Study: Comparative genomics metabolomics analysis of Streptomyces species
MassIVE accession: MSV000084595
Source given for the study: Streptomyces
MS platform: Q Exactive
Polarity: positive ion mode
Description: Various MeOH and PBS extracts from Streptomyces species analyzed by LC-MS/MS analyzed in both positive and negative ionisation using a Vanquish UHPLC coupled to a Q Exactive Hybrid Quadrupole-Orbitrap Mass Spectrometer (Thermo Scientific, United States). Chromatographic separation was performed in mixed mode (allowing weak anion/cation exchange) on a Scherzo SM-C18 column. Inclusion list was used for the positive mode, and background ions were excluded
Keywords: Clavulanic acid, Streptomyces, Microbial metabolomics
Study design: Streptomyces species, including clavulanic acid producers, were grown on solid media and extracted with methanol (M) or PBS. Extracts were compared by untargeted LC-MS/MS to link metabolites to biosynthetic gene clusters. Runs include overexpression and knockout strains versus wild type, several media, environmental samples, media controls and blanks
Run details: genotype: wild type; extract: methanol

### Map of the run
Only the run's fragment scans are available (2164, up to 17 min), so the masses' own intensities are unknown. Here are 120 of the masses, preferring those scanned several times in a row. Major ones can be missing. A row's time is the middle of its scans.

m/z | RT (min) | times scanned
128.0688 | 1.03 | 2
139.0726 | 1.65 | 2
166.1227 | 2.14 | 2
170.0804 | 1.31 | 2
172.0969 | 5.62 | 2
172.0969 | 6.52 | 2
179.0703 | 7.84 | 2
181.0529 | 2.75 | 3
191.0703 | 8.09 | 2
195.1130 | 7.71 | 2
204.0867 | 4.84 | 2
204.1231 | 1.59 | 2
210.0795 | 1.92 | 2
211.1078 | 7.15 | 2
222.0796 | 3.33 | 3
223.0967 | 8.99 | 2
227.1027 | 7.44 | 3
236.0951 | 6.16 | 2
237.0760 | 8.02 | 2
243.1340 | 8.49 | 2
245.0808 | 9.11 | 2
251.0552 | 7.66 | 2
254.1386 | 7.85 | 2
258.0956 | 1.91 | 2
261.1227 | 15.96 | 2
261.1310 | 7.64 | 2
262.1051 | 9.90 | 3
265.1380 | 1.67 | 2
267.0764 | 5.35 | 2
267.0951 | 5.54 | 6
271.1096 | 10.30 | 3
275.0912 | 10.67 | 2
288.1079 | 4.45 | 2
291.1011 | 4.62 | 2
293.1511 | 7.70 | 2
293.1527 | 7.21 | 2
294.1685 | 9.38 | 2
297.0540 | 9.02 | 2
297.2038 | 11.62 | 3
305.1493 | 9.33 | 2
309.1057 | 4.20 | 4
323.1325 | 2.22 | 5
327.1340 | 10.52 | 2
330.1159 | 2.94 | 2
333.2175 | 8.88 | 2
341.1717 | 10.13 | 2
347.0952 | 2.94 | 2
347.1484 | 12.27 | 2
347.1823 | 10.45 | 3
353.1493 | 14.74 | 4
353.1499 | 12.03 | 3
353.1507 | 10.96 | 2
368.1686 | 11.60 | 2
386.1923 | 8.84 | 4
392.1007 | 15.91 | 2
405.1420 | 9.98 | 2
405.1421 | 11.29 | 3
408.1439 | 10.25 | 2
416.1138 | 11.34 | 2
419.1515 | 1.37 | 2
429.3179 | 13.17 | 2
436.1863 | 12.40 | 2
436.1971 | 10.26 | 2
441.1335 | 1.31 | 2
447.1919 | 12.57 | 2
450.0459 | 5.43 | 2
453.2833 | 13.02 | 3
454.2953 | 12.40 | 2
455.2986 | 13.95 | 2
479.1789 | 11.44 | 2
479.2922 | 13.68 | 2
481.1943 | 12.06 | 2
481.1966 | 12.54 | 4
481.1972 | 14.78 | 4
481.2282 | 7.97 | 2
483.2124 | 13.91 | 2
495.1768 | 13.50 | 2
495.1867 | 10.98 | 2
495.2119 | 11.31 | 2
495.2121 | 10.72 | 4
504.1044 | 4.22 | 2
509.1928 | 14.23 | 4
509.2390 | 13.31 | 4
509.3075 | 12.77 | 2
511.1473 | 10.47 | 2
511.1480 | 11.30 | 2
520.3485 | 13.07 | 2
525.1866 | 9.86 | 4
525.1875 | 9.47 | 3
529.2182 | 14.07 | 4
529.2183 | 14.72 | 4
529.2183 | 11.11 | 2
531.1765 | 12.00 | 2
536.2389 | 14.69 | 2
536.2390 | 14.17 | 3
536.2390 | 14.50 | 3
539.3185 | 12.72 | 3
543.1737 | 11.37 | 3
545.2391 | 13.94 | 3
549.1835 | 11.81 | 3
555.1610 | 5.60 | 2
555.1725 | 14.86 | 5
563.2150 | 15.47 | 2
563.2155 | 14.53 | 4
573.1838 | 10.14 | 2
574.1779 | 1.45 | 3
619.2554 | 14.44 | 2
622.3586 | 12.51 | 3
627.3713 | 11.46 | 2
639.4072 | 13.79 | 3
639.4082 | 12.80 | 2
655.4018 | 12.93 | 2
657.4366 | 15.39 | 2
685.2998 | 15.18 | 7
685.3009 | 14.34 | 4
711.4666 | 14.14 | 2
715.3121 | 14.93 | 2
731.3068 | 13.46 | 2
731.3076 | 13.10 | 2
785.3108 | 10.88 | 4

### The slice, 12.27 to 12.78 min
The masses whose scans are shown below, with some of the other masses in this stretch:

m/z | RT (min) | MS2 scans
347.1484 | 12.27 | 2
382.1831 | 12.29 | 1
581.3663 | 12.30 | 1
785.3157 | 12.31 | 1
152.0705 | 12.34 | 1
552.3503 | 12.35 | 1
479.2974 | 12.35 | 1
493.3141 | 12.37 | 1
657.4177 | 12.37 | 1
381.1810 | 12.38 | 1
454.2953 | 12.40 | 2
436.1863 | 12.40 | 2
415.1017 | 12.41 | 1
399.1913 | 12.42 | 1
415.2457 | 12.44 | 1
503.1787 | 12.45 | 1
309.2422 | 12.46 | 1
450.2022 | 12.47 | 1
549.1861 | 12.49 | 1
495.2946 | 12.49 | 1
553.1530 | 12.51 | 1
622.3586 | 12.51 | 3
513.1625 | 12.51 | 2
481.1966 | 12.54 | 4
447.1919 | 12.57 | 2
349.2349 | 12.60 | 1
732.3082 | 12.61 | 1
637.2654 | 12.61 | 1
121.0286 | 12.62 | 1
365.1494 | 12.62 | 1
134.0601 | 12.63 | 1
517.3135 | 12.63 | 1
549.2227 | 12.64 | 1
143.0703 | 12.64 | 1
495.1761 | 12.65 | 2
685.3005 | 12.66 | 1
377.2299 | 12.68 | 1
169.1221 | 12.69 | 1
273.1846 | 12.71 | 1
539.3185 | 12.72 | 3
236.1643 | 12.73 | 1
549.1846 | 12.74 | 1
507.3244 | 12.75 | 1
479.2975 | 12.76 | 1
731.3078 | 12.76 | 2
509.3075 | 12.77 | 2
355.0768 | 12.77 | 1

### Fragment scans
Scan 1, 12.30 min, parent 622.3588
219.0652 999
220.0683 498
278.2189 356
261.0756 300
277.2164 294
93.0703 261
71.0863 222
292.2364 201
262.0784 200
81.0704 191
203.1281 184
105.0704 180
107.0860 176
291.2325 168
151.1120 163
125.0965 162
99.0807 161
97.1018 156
Likely formula C33H48O10 ([M+NH4]+, ion C33H52NO10+).
Peak formulas, by exact mass:
291.2325 C19H31O2+
277.2164 C18H29O2+
261.0756 C14H13O5+
219.0652 C12H11O4+
203.1281 C10H19O4+
151.1120 C10H15O+
125.0965 C8H13O+
107.0860 C8H11+
105.0704 C8H9+
99.0807 C6H11O+
97.1018 C7H13+
93.0703 C7H9+
81.0704 C6H9+
71.0863 C5H11+

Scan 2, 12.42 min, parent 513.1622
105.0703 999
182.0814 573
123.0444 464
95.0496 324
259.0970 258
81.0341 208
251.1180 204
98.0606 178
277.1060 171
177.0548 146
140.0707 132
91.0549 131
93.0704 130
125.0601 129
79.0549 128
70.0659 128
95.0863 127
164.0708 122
By mass alone: 140.0707 C7H10NO2+, 125.0601 C7H9O2+, 123.0444 C7H7O2+, 105.0703 C8H9+, 98.0606 C5H8NO+, 95.0496 C6H7O+, 93.0704 C7H9+, 91.0549 C7H7+, 81.0341 C5H5O+.

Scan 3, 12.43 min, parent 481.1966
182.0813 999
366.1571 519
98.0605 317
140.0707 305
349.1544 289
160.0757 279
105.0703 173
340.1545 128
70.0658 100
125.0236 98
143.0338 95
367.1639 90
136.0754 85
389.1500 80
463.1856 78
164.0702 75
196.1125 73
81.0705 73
Tentative composition C26H29N2O7+. This scan alone may not settle the call.
Peak formulas, by exact mass:
389.1500 C23H21N2O4+ (C3H8O3 lost)
340.1545 C20H22NO4+ (C6H7NO3 lost)
196.1125 C14H14N+
182.0813 C9H12NO3+
164.0702 C9H10NO2+
160.0757 C10H10NO+
143.0338 C6H7O4+
140.0707 C7H10NO2+
136.0754 C8H10NO+
125.0236 C6H5O3+
105.0703 C8H9+
98.0605 C5H8NO+
81.0705 C6H9+
70.0658 C4H8N+

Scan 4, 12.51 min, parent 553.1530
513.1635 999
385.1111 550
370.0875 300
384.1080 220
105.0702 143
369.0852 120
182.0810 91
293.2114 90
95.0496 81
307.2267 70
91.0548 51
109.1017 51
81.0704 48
By mass alone: 109.1017 C8H13+, 105.0702 C8H9+, 95.0496 C6H7O+, 91.0548 C7H7+.

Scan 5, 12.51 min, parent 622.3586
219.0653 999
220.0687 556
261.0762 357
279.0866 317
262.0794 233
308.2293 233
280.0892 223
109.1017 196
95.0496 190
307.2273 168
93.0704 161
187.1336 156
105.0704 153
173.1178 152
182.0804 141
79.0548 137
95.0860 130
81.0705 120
Likely formula C33H48O10 ([M+NH4]+, ion C33H52NO10+).
Peak formulas, by exact mass:
307.2273 C19H31O3+
280.0892 C21H12O+•
279.0866 C14H15O6+
261.0762 C14H13O5+
219.0653 C12H11O4+
187.1336 C10H19O3+
173.1178 C9H17O3+
109.1017 C8H13+
105.0704 C8H9+
95.0860 C7H11+
95.0496 C6H7O+
93.0704 C7H9+
81.0705 C6H9+
79.0548 C6H7+

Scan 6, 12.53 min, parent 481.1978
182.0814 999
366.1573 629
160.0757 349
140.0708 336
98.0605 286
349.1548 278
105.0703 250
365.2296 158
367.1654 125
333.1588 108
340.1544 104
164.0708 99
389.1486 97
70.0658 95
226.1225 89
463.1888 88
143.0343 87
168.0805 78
Tentative composition C26H29N2O7+. This scan alone may not settle the call.
Peak formulas, by exact mass:
463.1888 C26H27N2O6+ (H2O lost)
367.1654 C21H23N2O4+ (C5H6O3 lost)
366.1573 C21H22N2O4+•
349.1548 C21H21N2O3+ (C5H8O4 lost)
340.1544 C20H22NO4+ (C6H7NO3 lost)
333.1588 C18H23NO5+•
226.1225 C15H16NO+
182.0814 C9H12NO3+
168.0805 C12H10N+
164.0708 C9H10NO2+
160.0757 C10H10NO+
143.0343 C6H7O4+
140.0708 C7H10NO2+
105.0703 C8H9+
98.0605 C5H8NO+
70.0658 C4H8N+

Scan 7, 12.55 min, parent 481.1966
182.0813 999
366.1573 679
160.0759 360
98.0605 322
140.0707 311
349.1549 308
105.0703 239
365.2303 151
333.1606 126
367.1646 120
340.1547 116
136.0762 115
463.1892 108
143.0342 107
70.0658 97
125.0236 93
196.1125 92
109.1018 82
Tentative composition C26H29N2O7+. This scan alone may not settle the call.
Peak formulas, by exact mass:
366.1573 C21H22N2O4+•
349.1549 C21H21N2O3+ (C5H8O4 lost)
340.1547 C20H22NO4+ (C6H7NO3 lost)
333.1606 C21H21N2O2+ (C5H8O5 lost)
196.1125 C14H14N+
182.0813 C9H12NO3+
160.0759 C10H10NO+
143.0342 C6H7O4+
140.0707 C7H10NO2+
136.0762 C8H10NO+
125.0236 C6H5O3+
109.1018 C8H13+
105.0703 C8H9+
98.0605 C5H8NO+
70.0658 C4H8N+

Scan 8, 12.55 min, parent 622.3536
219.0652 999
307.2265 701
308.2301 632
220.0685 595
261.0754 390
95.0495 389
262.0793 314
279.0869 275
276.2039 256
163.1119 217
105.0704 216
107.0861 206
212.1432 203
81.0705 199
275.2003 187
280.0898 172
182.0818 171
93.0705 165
By mass alone: 163.1119 C11H15O+, 107.0861 C8H11+, 105.0704 C8H9+, 95.0495 C6H7O+, 93.0705 C7H9+, 81.0705 C6H9+.

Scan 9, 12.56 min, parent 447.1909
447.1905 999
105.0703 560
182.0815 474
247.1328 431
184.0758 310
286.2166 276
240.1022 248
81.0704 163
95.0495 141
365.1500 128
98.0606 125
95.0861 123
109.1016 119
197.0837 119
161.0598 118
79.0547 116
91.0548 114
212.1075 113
By mass alone: 109.1016 C8H13+, 105.0703 C8H9+, 98.0606 C5H8NO+, 95.0861 C7H11+, 95.0495 C6H7O+, 91.0548 C7H7+, 81.0704 C6H9+, 79.0547 C6H7+. Ranked ion formulas (unconfirmed): C18H31N4O7S+ 0.13.

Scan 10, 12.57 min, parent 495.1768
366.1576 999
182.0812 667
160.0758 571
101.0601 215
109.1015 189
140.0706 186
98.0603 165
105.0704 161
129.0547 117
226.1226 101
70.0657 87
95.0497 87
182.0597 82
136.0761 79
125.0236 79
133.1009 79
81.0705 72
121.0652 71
By mass alone: 160.0758 C10H10NO+, 140.0706 C7H10NO2+, 136.0761 C8H10NO+, 129.0547 C6H9O3+, 125.0236 C6H5O3+, 121.0652 C8H9O+, 109.1015 C8H13+, 105.0704 C8H9+, 101.0601 C5H9O2+, 98.0603 C5H8NO+, 95.0497 C6H7O+, 81.0705 C6H9+, 70.0657 C4H8N+. Ranked ion formulas (unconfirmed): C26H27N2O8+ 0.35.

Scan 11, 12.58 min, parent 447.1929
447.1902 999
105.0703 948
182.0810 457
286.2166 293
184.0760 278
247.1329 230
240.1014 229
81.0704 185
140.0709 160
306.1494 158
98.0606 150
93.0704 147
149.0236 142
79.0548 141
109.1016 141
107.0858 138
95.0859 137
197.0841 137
Tentative composition C26H27N2O5+. This scan alone may not settle the call.
Peak formulas, by exact mass:
447.1902 C26H27N2O5+ precursor
306.1494 C20H20NO2+ (C6H7NO3 lost)
247.1329 C15H19O3+
197.0841 C13H11NO+•
184.0760 C12H10NO+
182.0810 C9H12NO3+
149.0236 C8H5O3+
140.0709 C7H10NO2+
109.1016 C8H13+
107.0858 C8H11+
105.0703 C8H9+
98.0606 C5H8NO+
95.0859 C7H11+
93.0704 C7H9+
81.0704 C6H9+
79.0548 C6H7+

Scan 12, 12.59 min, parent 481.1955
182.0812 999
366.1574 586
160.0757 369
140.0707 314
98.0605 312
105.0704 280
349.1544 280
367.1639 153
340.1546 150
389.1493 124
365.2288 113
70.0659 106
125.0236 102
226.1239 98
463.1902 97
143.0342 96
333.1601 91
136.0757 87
Tentative composition C26H29N2O7+. This scan alone may not settle the call.
Peak formulas, by exact mass:
367.1639 C18H25NO7+•
366.1574 C21H22N2O4+•
340.1546 C20H22NO4+ (C6H7NO3 lost)
333.1601 C21H21N2O2+ (C5H8O5 lost)
226.1239 C15H16NO+
182.0812 C9H12NO3+
160.0757 C10H10NO+
143.0342 C6H7O4+
140.0707 C7H10NO2+
136.0757 C8H10NO+
125.0236 C6H5O3+
105.0704 C8H9+
98.0605 C5H8NO+
70.0659 C4H8N+

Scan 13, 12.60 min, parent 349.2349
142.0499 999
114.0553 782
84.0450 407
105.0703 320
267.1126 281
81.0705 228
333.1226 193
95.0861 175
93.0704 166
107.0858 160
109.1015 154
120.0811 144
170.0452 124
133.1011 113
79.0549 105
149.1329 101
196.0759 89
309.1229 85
By mass alone: 149.1329 C11H17+, 142.0499 C6H8NO3+, 133.1011 C10H13+, 120.0811 C8H10N+, 114.0553 C5H8NO2+, 109.1015 C8H13+, 107.0858 C8H11+, 105.0703 C8H9+, 95.0861 C7H11+, 93.0704 C7H9+, 84.0450 C4H6NO+, 81.0705 C6H9+, 79.0549 C6H7+.

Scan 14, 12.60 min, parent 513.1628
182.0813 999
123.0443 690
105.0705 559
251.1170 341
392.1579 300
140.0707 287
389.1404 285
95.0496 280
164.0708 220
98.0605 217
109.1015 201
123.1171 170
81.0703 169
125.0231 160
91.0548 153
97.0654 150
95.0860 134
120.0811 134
By mass alone: 140.0707 C7H10NO2+, 123.1171 C9H15+, 123.0443 C7H7O2+, 120.0811 C8H10N+, 109.1015 C8H13+, 105.0705 C8H9+, 98.0605 C5H8NO+, 97.0654 C6H9O+, 95.0860 C7H11+, 95.0496 C6H7O+, 91.0548 C7H7+, 81.0703 C6H9+.

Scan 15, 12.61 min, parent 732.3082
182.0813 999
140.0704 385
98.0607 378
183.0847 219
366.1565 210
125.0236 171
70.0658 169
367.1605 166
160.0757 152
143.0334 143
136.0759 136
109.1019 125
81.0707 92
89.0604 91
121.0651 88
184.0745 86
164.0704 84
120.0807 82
By mass alone: 160.0757 C10H10NO+, 136.0759 C8H10NO+, 125.0236 C6H5O3+, 121.0651 C8H9O+, 120.0807 C8H10N+, 109.1019 C8H13+, 98.0607 C5H8NO+, 89.0604 C4H9O2+.

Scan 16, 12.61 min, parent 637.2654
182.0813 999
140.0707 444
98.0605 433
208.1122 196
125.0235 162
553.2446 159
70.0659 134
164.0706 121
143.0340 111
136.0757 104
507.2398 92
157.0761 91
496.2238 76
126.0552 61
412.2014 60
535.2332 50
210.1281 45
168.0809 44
By mass alone: 157.0761 C10H9N2+, 143.0340 C6H7O4+, 140.0707 C7H10NO2+, 136.0757 C8H10NO+, 126.0552 C6H8NO2+, 125.0235 C6H5O3+, 98.0605 C5H8NO+.

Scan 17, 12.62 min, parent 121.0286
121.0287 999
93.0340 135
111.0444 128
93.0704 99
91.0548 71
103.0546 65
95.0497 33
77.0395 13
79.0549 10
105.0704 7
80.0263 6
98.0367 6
Tentatively Salicylic acid, O=C(O)c1ccccc1O (C7H6O3, [M+H-H2O]+).

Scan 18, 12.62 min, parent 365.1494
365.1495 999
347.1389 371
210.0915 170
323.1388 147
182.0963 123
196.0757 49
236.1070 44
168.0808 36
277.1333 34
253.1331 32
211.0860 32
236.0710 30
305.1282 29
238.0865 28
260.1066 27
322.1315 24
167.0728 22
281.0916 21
Likely formula C21H20N2O4 ([M+H]+, ion C21H21N2O4+).

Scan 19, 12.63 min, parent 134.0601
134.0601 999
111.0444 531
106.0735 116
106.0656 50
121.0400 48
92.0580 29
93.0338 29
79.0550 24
Composition C8H8NO+; not identified further.

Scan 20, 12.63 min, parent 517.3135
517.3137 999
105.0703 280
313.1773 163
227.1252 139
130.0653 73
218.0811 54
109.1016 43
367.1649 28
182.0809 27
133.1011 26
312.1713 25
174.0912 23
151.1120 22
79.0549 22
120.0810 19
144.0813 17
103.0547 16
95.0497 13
By mass alone: 151.1120 C10H15O+, 144.0813 C10H10N+, 133.1011 C10H13+, 130.0653 C9H8N+, 120.0810 C8H10N+, 109.1016 C8H13+, 105.0703 C8H9+, 103.0547 C8H7+, 79.0549 C6H7+.

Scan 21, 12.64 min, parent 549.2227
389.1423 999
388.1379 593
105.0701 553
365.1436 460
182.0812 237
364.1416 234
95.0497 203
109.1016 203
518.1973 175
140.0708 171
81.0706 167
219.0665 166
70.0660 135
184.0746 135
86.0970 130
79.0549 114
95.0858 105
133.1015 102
By mass alone: 140.0708 C7H10NO2+, 133.1015 C10H13+, 109.1016 C8H13+, 105.0701 C8H9+, 95.0858 C7H11+, 95.0497 C6H7O+, 86.0970 C5H12N+.

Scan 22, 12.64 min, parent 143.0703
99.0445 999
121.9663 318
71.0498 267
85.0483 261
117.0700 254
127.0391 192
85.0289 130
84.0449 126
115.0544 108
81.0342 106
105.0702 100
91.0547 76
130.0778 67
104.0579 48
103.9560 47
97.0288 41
Composition C7H11O3+; not identified further.
Peak formulas, by exact mass:
127.0391 C6H7O3+ (CH4 lost)
99.0445 C5H7O2+ (C2H4O lost)
97.0288 C5H5O2+ (C2H6O lost)
85.0289 C4H5O2+ (C3H6O lost)
81.0342 C5H5O+ (C2H6O2 lost)
71.0498 C4H7O+ (C3H4O2 lost)

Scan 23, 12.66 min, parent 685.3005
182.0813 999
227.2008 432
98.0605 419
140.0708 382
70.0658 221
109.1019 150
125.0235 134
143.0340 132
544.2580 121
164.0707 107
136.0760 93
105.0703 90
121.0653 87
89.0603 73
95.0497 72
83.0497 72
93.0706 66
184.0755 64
By mass alone: 143.0340 C6H7O4+, 140.0708 C7H10NO2+, 136.0760 C8H10NO+, 125.0235 C6H5O3+, 121.0653 C8H9O+, 109.1019 C8H13+, 105.0703 C8H9+, 98.0605 C5H8NO+, 95.0497 C6H7O+, 89.0603 C4H9O2+, 83.0497 C5H7O+. Ranked ion formulas (unconfirmed): C32H49N2O12S+ 0.26.

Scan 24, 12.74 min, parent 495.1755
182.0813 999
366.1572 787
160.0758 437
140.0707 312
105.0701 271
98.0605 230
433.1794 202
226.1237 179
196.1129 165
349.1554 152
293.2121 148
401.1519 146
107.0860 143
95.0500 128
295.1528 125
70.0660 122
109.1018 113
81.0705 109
By mass alone: 160.0758 C10H10NO+, 140.0707 C7H10NO2+, 109.1018 C8H13+, 107.0860 C8H11+, 105.0701 C8H9+, 98.0605 C5H8NO+, 81.0705 C6H9+.

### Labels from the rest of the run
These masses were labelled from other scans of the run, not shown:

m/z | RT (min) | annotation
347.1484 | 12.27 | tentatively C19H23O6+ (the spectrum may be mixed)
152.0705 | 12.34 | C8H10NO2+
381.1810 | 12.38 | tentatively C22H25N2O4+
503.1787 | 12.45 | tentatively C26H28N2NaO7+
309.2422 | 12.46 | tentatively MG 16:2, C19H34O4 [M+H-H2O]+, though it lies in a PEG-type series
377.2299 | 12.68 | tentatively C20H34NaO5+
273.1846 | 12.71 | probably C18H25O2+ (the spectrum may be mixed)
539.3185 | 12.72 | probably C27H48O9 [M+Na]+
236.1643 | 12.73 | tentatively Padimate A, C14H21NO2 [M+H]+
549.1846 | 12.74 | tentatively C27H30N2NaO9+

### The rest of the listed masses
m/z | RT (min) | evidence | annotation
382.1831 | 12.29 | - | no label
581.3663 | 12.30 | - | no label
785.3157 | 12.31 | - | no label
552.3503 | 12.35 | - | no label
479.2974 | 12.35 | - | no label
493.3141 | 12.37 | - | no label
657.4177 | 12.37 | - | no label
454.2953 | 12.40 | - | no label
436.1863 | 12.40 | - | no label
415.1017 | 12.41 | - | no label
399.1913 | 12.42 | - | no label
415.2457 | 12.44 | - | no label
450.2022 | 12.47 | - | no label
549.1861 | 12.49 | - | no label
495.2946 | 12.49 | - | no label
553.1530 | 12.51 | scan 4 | no label
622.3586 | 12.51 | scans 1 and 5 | probably C33H48O10 [M+NH4]+
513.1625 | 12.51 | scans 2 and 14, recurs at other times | no label (perhaps background, or a peak's tail)
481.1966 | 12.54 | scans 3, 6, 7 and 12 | tentatively C26H29N2O7+
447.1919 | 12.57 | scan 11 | tentatively C26H27N2O5+
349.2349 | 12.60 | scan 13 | no label
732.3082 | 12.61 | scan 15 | no label
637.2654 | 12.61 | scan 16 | no label
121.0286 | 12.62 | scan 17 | tentatively Salicylic acid, C7H6O3 [M+H-H2O]+
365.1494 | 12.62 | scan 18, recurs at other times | probably C21H20N2O4 [M+H]+ (perhaps background, or a peak's tail)
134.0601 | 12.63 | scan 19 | probably C8H8NO+
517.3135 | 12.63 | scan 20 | no label
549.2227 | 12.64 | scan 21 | no label
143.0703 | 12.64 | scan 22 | C7H11O3+
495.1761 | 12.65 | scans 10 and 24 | no label
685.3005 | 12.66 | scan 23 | no label
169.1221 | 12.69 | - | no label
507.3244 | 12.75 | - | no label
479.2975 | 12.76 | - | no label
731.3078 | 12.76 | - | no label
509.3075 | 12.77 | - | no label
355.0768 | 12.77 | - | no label